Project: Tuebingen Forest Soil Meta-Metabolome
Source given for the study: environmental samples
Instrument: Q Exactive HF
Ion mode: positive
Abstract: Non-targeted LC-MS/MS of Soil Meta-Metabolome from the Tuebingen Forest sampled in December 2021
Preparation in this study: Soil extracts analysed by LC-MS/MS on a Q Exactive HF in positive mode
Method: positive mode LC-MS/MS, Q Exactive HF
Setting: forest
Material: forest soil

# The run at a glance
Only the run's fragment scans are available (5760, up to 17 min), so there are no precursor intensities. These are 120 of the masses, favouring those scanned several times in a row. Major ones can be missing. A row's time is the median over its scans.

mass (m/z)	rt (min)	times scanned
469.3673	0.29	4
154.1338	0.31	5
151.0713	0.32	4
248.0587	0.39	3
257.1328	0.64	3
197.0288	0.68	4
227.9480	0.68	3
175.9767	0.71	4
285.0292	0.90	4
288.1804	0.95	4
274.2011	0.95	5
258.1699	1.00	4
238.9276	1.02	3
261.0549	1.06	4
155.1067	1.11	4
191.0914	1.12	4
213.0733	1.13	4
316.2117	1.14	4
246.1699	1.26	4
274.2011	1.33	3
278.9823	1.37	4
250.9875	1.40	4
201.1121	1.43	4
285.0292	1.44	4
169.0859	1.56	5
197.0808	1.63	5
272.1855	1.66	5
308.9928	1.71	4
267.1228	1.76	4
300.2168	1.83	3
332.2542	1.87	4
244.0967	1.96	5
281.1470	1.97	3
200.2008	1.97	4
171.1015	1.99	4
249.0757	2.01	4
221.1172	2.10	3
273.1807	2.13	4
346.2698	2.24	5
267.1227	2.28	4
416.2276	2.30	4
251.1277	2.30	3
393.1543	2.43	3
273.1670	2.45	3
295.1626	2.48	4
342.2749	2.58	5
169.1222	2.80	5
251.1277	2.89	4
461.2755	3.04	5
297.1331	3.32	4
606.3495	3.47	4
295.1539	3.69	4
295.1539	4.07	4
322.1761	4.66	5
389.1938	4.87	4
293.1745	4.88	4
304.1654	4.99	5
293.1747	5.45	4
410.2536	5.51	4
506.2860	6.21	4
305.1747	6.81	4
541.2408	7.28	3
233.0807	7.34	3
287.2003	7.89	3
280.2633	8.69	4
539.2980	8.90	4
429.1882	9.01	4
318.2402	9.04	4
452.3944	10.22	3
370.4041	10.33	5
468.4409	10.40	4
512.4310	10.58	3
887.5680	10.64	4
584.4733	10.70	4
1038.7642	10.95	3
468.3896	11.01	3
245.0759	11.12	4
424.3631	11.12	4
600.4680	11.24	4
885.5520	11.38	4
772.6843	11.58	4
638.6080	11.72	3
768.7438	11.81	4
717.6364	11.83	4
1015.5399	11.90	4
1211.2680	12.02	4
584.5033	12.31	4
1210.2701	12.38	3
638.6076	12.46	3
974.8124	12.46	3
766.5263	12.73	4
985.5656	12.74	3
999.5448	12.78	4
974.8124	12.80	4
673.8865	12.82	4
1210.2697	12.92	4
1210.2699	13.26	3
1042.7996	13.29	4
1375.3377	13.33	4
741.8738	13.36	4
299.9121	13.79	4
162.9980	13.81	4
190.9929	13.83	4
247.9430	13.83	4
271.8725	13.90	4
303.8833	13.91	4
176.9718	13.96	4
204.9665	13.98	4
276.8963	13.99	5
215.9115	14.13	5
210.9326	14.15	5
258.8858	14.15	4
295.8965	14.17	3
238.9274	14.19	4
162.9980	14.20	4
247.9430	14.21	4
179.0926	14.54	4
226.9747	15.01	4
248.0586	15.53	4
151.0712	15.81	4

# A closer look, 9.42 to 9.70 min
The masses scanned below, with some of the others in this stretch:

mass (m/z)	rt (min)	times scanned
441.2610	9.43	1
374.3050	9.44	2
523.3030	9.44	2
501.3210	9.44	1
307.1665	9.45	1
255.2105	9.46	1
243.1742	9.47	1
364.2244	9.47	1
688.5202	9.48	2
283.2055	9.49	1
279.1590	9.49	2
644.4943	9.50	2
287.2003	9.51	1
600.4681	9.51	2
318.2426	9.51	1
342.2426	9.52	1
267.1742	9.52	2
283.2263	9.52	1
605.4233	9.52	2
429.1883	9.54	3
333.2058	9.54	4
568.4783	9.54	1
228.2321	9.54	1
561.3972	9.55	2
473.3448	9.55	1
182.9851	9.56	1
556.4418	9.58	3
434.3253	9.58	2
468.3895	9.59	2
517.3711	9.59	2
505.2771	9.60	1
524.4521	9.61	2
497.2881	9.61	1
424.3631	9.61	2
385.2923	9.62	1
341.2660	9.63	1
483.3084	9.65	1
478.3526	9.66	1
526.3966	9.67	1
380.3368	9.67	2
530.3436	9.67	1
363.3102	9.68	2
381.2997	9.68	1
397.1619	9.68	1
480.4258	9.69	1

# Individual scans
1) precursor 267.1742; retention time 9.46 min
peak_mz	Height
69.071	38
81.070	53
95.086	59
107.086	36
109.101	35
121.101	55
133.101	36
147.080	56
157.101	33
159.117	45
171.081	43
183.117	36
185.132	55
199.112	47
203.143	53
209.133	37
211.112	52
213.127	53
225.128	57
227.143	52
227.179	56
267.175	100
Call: Ion formula probably C19H23O+. Estimated probability 0.85.
Ranked candidates: Methyltrienolone, CC1(O)CCC2C3CCC4=CC(=O)CCC4=C3C=CC21C as [M+H-H2O]+, p=0.09; C=C1CCC2(C)C=CC3=C4CCC(=O)C=C4CCC3C12 as [M+H]+, p=0.04; formestane, CC12CCC3C(CCC4=C(O)C(=O)CCC43C)C1CCC2=O as [M+H-2H2O]+, p=0.03; not listed, p=0.84
Annotated peaks: 69.071: C5H9+; 81.070: C6H9+; 95.086: C7H11+; 107.086: C8H11+; 109.101: C8H13+; 157.101: C12H13+; 171.081: C12H11O+ loss of C7H12; 183.117: C14H15+ loss of C5H8O; 185.132: C14H17+ loss of C5H6O; 199.112: C14H15O+ loss of C5H8; 203.143: C14H19O+ loss of C5H4; 209.133: C16H17+ loss of C3H6O; 211.112: C15H15O+ loss of C4H8; 213.127: C15H17O+ loss of C4H6; 225.128: C16H17O+ loss of C3H6; 227.143: C16H19O+ loss of C3H4; 267.175: C19H23O+ (precursor)

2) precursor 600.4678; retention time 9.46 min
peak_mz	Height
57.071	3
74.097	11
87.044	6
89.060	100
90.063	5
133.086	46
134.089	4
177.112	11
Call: Polidocanol, CCCCCCCCCCCCOCCOCCOCCOCCOCCOCCOCCOCCOCCO or a close isomer (C30H62O10, [M+NH4]+). Estimated probability 0.98.
Ranked candidates for C30H62O10 [M+NH4]+: Polidocanol, CCCCCCCCCCCCOCCOCCOCCOCCOCCOCCOCCOCCOCCO, p=0.44; not listed, p=0.56
Annotated peaks: 87.044: C4H7O2+; 89.060: C4H9O2+; 177.112: C8H17O4+

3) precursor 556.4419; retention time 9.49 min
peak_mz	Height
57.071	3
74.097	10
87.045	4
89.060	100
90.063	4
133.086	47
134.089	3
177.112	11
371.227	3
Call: Tentatively Octaethylene glycol monododecyl ether, CCCCCCCCCCCCOCCOCCOCCOCCOCCOCCOCCOCCO or a related isomer (C28H58O9, [M+NH4]+). Estimated probability 0.53.
Ranked candidates for C28H58O9 [M+NH4]+: Octaethylene glycol monododecyl ether, CCCCCCCCCCCCOCCOCCOCCOCCOCCOCCOCCOCCO, p=0.42; not listed, p=0.58
Annotated peaks: 89.060: C4H9O2+; 177.112: C8H17O4+

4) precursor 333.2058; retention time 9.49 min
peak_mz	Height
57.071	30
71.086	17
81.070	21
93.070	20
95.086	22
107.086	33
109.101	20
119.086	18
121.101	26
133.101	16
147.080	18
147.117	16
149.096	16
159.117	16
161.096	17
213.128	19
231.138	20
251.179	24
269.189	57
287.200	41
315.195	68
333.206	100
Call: Ion C20H29O4+, likely [M+H]+ of C20H28O4; structure open. Estimated probability 0.92.
Annotated peaks: 57.071: C4H9+; 71.086: C5H11+; 81.070: C6H9+; 93.070: C7H9+; 95.086: C7H11+; 107.086: C8H11+; 109.101: C8H13+; 119.086: C9H11+; 147.117: C11H15+; 161.096: C11H13O+; 213.128: C15H17O+; 231.138: C15H19O2+; 251.179: C19H23+; 333.206: C20H29O4+ (precursor)

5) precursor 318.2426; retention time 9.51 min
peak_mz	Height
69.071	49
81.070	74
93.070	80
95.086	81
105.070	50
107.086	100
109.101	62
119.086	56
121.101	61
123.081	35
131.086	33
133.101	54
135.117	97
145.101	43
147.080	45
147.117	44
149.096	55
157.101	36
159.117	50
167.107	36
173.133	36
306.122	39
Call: Ion C20H32NO2+, likely [M+NH4]+ of C20H28O2; structure open. Estimated probability 0.93.
Annotated peaks: 69.071: C5H9+; 81.070: C6H9+; 93.070: C7H9+; 95.086: C7H11+; 105.070: C8H9+; 107.086: C8H11+; 109.101: C8H13+; 119.086: C9H11+; 135.117: C10H15+; 147.117: C11H15+; 157.101: C12H13+; 167.107: C10H15O2+; 173.133: C13H17+

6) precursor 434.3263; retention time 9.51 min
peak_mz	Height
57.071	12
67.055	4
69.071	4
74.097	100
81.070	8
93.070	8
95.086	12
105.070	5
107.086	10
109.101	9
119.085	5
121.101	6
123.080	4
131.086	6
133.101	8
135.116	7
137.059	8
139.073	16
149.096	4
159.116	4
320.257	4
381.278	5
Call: Ion formula C26H44NO4+; adduct and structure open. Estimated probability 1.00.
Annotated peaks: 57.071: C4H9+; 69.071: C5H9+; 81.070: C6H9+; 93.070: C7H9+; 95.086: C7H11+; 105.070: C8H9+; 107.086: C8H11+; 109.101: C8H13+; 119.085: C9H11+; 135.116: C10H15+; 137.059: C8H9O2+

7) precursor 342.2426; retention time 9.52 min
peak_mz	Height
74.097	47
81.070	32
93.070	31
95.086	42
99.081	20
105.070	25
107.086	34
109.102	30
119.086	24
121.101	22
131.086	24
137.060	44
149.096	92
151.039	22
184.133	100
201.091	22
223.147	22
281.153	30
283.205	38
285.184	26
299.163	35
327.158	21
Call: Ion formula probably C22H32NO2+. Estimated probability 0.85.
Ranked candidates for C22H31NO2 [M+H]+: CC(=O)C1C(C#N)CC2C3CC=C4CC(O)CCC4(C)C3CCC21C, p=0.23; not listed, p=0.77
Annotated peaks: 74.097: C4H12N+; 81.070: C6H9+; 93.070: C7H9+; 95.086: C7H11+; 99.081: C6H11O+; 105.070: C8H9+; 107.086: C8H11+; 109.102: C8H13+; 119.086: C9H11+; 137.060: C8H9O2+; 184.133: C10H18NO2+; 201.091: C13H13O2+

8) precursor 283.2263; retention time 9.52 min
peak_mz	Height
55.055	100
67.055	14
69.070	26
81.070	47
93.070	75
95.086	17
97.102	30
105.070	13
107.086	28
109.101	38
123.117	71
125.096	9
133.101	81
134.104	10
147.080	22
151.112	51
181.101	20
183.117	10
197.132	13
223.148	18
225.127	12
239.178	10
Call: Ion C17H31O3+, likely [M+H]+ of C17H30O3; structure open. Estimated probability 0.71.
Annotated peaks: 55.055: C4H7+; 67.055: C5H7+; 69.070: C5H9+; 81.070: C6H9+; 93.070: C7H9+; 95.086: C7H11+; 97.102: C7H13+; 105.070: C8H9+; 107.086: C8H11+; 109.101: C8H13+; 123.117: C9H15+; 125.096: C8H13O+; 151.112: C10H15O+

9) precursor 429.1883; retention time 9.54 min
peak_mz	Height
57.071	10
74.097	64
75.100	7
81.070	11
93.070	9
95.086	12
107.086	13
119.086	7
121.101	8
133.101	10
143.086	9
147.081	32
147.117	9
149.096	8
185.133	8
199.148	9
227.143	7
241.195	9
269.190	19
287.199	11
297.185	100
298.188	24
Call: Low-mass fragments fit 147.117 C11H15+, 143.086 C11H11+, 119.086 C9H11+, 107.086 C8H11+, 95.086 C7H11+, 93.070 C7H9+, 81.070 C6H9+, 74.097 C4H12N+, 57.071 C4H9+. Formula: undetermined. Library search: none.

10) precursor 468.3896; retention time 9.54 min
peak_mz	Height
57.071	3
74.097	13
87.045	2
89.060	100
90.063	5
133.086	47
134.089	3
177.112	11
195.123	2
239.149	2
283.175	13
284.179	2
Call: Ion C24H54NO7+, likely [M+NH4]+ of C24H50O7; structure open. Estimated probability 0.81.
Ranked candidates for C24H50O7 [M+NH4]+: Hexaethylene glycol monododecyl ether, CCCCCCCCCCCCOCCOCCOCCOCCOCCOCCO, p=0.18; CCCCCCCCCCC(C)OCCOCCOCCOCCOCCOCCO (in silico), p=0.06; CCCCCCCC(CCCC)OCCOCCOCCOCCOCCOCCO, p=0.06; CCCCCCCCCC(CC)OCCOCCOCCOCCOCCOCCO (in silico), p=0.03; not listed, p=0.67
Annotated peaks: 283.175: C12H27O7+

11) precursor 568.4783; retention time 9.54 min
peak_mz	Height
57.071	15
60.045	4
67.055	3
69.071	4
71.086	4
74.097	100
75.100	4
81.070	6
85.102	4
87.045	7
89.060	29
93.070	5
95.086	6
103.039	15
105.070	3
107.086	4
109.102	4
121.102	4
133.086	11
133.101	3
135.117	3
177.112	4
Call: Ion formula C30H66NO8+; adduct and structure open. Estimated probability 0.97.
Annotated peaks: 57.071: C4H9+; 69.071: C5H9+; 81.070: C6H9+; 85.102: C6H13+; 87.045: C4H7O2+; 93.070: C7H9+; 95.086: C7H11+; 103.039: C4H7O3+; 109.102: C8H13+

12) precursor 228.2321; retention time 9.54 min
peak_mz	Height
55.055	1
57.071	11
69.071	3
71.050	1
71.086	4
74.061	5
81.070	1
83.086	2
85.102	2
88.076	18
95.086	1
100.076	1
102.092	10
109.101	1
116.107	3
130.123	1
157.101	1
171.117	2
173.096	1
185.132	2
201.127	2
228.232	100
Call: Likely Tetradecanamide, CCCCCCCCCCCCCC(N)=O or a close isomer (C14H29NO, [M+H]+). Estimated probability 0.89.
Annotated peaks: 55.055: C4H7+; 57.071: C4H9+; 69.071: C5H9+; 71.050: C4H7O+; 71.086: C5H11+; 74.061: C3H8NO+; 81.070: C6H9+; 83.086: C6H11+; 85.102: C6H13+; 88.076: C4H10NO+; 95.086: C7H11+; 100.076: C5H10NO+; 102.092: C5H12NO+; 109.101: C8H13+; 116.107: C6H14NO+; 130.123: C7H16NO+ loss of C7H14; 228.232: C14H30NO+ (precursor)

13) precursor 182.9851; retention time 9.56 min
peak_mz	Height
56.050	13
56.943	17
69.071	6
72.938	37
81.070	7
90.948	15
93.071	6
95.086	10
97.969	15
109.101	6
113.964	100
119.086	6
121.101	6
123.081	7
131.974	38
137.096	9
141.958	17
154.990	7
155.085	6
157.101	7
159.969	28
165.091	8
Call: Likely inorganic or metal-containing ion. A better scan would help confirm this. Estimated probability 0.78.

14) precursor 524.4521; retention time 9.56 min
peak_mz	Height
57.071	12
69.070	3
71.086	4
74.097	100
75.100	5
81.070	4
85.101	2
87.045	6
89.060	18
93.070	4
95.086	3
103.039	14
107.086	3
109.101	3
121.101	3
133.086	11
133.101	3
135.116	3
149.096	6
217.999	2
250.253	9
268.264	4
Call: Ion formula probably C28H62NO7+. A better scan would help confirm this. Estimated probability 0.88.
Annotated peaks: 57.071: C4H9+; 87.045: C4H7O2+; 103.039: C4H7O3+; 250.253: C17H32N+

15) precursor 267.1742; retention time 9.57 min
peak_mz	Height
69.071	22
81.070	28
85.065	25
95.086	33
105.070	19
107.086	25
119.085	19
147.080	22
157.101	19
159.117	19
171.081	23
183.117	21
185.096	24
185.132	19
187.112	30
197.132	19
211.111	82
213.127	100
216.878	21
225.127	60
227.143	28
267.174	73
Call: Ion formula probably C19H23O+. Estimated probability 0.85.
Ranked candidates: Methyltrienolone, CC1(O)CCC2C3CCC4=CC(=O)CCC4=C3C=CC21C as [M+H-H2O]+, p=0.24; C=C1CC2=C3C=CC4(C)CCCC4C3CCC2=CC1=O as [M+H]+, p=0.07; C=C1CCC2(C)C=CC3=C4CCC(=O)C=C4CCC3C12 as [M+H]+, p=0.04; not listed, p=0.65
Annotated peaks: 69.071: C5H9+; 81.070: C6H9+; 85.065: C5H9O+; 95.086: C7H11+; 105.070: C8H9+; 107.086: C8H11+; 119.085: C9H11+; 157.101: C12H13+; 171.081: C12H11O+ loss of C7H12; 183.117: C14H15+ loss of C5H8O; 185.096: C13H13O+ loss of C6H10; 185.132: C14H17+ loss of C5H6O; 187.112: C13H15O+ loss of C6H8; 197.132: C15H17+ loss of C4H6O; 211.111: C15H15O+ loss of C4H8; 213.127: C15H17O+ loss of C4H6; 225.127: C16H17O+ loss of C3H6; 267.174: C19H23O+ (precursor)

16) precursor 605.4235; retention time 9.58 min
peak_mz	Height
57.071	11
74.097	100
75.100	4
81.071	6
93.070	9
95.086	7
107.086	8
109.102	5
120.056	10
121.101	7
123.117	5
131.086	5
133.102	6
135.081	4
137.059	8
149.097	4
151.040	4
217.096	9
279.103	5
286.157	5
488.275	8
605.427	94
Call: Appears at about the same time as scan 2, and together they fit one molecule, C30H62O10, as [M+NH4]+ there and [M+Na]+ here. That would make the ion C30H62NaO10+.

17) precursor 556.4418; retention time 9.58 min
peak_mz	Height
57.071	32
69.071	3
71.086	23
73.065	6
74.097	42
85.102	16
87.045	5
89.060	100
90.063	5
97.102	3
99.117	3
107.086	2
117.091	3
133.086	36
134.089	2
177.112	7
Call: Ion formula C28H62NO9+; adduct and structure open. Estimated probability 1.00.
Annotated peaks: 57.071: C4H9+; 71.086: C5H11+; 73.065: C4H9O+; 85.102: C6H13+; 87.045: C4H7O2+; 89.060: C4H9O2+; 177.112: C8H17O4+

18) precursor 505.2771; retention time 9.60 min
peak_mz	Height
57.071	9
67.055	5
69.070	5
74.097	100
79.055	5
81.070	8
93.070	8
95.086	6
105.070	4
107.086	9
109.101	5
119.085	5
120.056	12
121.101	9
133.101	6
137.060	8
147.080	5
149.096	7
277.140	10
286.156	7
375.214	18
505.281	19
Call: Low-mass fragments fit 120.056 C6H6N3+, 119.085 C9H11+, 109.101 C8H13+, 107.086 C8H11+, 95.086 C7H11+, 93.070 C7H9+, 81.070 C6H9+, 74.097 C4H12N+. Formula: undetermined. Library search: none.

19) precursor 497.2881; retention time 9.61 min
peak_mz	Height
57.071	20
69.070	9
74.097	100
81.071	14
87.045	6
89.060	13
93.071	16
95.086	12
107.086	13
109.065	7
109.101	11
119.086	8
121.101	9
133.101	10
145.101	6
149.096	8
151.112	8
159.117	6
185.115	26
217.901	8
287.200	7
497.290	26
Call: Low-mass fragments fit 151.112 C10H15O+, 119.086 C9H11+, 109.101 C8H13+, 109.065 C7H9O+, 107.086 C8H11+, 95.086 C7H11+, 93.071 C7H9+, 89.060 C4H9O2+, 87.045 C4H7O2+, 81.071 C6H9+, 74.097 C4H12N+, 69.070 C5H9+. Formula: undetermined. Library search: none.

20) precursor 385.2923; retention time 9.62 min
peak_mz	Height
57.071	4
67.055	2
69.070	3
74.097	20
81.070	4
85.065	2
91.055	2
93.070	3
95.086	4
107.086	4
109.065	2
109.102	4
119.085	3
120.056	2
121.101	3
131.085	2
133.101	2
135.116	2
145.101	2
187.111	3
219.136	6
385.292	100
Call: Ion formula probably C20H42NaO5+. Another ion of the same compound would help confirm this. Estimated probability 0.72.
Annotated peaks: 57.071: C4H9+; 67.055: C5H7+; 69.070: C5H9+; 81.070: C6H9+; 85.065: C5H9O+; 91.055: C7H7+; 93.070: C7H9+; 95.086: C7H11+; 107.086: C8H11+; 109.065: C7H9O+; 109.102: C8H13+; 119.085: C9H11+; 135.116: C10H15+; 385.292: C20H42NaO5+ (precursor)

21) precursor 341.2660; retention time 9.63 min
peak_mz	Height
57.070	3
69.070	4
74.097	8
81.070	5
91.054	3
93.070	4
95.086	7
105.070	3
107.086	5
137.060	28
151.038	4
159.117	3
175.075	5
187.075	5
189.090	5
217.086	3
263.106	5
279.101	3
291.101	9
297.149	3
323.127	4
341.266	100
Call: Ion formula probably C18H38NaO4+. Another ion of the same compound would help confirm this.

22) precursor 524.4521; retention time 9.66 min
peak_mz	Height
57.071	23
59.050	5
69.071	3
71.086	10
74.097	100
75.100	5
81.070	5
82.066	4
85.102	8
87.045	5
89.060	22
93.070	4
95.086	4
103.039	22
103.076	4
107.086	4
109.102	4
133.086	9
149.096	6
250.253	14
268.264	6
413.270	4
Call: Ion formula C28H62NO7+; adduct and structure open. A better scan would help confirm this. Estimated probability 0.97.
Annotated peaks: 57.071: C4H9+; 59.050: C3H7O+; 71.086: C5H11+; 81.070: C6H9+; 85.102: C6H13+; 87.045: C4H7O2+; 93.070: C7H9+; 95.086: C7H11+; 103.039: C4H7O3+; 103.076: C5H11O2+; 250.253: C17H32N+; 268.264: C17H34NO+

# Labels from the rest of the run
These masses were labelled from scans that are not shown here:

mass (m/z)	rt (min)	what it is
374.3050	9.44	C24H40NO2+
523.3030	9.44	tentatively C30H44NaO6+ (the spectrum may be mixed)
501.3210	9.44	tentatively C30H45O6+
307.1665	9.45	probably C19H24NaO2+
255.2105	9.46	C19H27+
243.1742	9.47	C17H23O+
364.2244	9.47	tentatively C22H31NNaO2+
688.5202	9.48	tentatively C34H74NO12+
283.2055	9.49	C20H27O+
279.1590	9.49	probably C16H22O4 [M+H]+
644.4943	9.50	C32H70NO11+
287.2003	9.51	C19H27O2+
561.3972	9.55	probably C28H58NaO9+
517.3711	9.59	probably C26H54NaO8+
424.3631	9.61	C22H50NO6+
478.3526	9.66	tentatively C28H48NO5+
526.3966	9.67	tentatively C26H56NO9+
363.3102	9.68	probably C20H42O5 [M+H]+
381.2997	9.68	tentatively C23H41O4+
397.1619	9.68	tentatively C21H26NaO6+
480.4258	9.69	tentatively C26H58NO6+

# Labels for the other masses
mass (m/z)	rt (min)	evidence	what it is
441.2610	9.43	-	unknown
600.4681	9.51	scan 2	Polidocanol or an isomer, C30H62O10 [M+NH4]+, usually a lab contaminant
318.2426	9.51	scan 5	probably C20H28O2 [M+NH4]+
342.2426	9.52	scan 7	tentatively C22H32NO2+
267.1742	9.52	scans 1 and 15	tentatively C19H23O+
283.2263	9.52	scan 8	probably C17H30O3 [M+H]+
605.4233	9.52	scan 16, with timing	probably [M+Na]+ of the molecule that gives 600.4681 (Polidocanol or an isomer), usually a lab contaminant
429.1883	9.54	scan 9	unknown
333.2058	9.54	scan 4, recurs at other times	probably C20H28O4 [M+H]+ (perhaps background, or a peak's tail)
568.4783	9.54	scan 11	C30H66NO8+
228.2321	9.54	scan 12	likely Tetradecanamide or an isomer, C14H29NO [M+H]+, usually a lab contaminant
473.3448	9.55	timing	probably [M+Na]+ of the molecule that gives 468.3895 (C24H50O7)
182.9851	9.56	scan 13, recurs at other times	probably an inorganic or metal-containing ion (perhaps background, or a peak's tail)
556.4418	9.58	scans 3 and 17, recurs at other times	tentatively Octaethylene glycol monododecyl ether or an isomer, C28H58O9 [M+NH4]+, usually a lab contaminant (perhaps background, or a peak's tail)
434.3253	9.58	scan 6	C26H44NO4+
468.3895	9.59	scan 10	probably C24H50O7 [M+NH4]+
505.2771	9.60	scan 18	unknown
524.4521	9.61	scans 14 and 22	tentatively C28H62NO7+
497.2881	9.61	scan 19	unknown
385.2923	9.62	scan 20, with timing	probably [M+Na]+ of the molecule that gives 363.3102 (C20H42O5)
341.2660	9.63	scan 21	tentatively C18H38NaO4+
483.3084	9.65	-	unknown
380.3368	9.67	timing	probably [M+NH4]+ of the molecule that gives 363.3102 (C20H42O5)
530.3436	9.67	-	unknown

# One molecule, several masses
- At 9.51 min, 2 masses probably come from one molecule, Polidocanol or an isomer (C30H62O10), usually a lab contaminant: 600.4681 [M+NH4]+ and 605.4233 [M+Na]+.
- At 9.59 min, 2 masses probably come from one molecule, C24H50O7: 468.3895 [M+NH4]+ and 473.3448 [M+Na]+.
- At 9.68 min, 3 masses probably come from one molecule, C20H42O5: 363.3102 [M+H]+, 385.2923 [M+Na]+ and 380.3368 [M+NH4]+.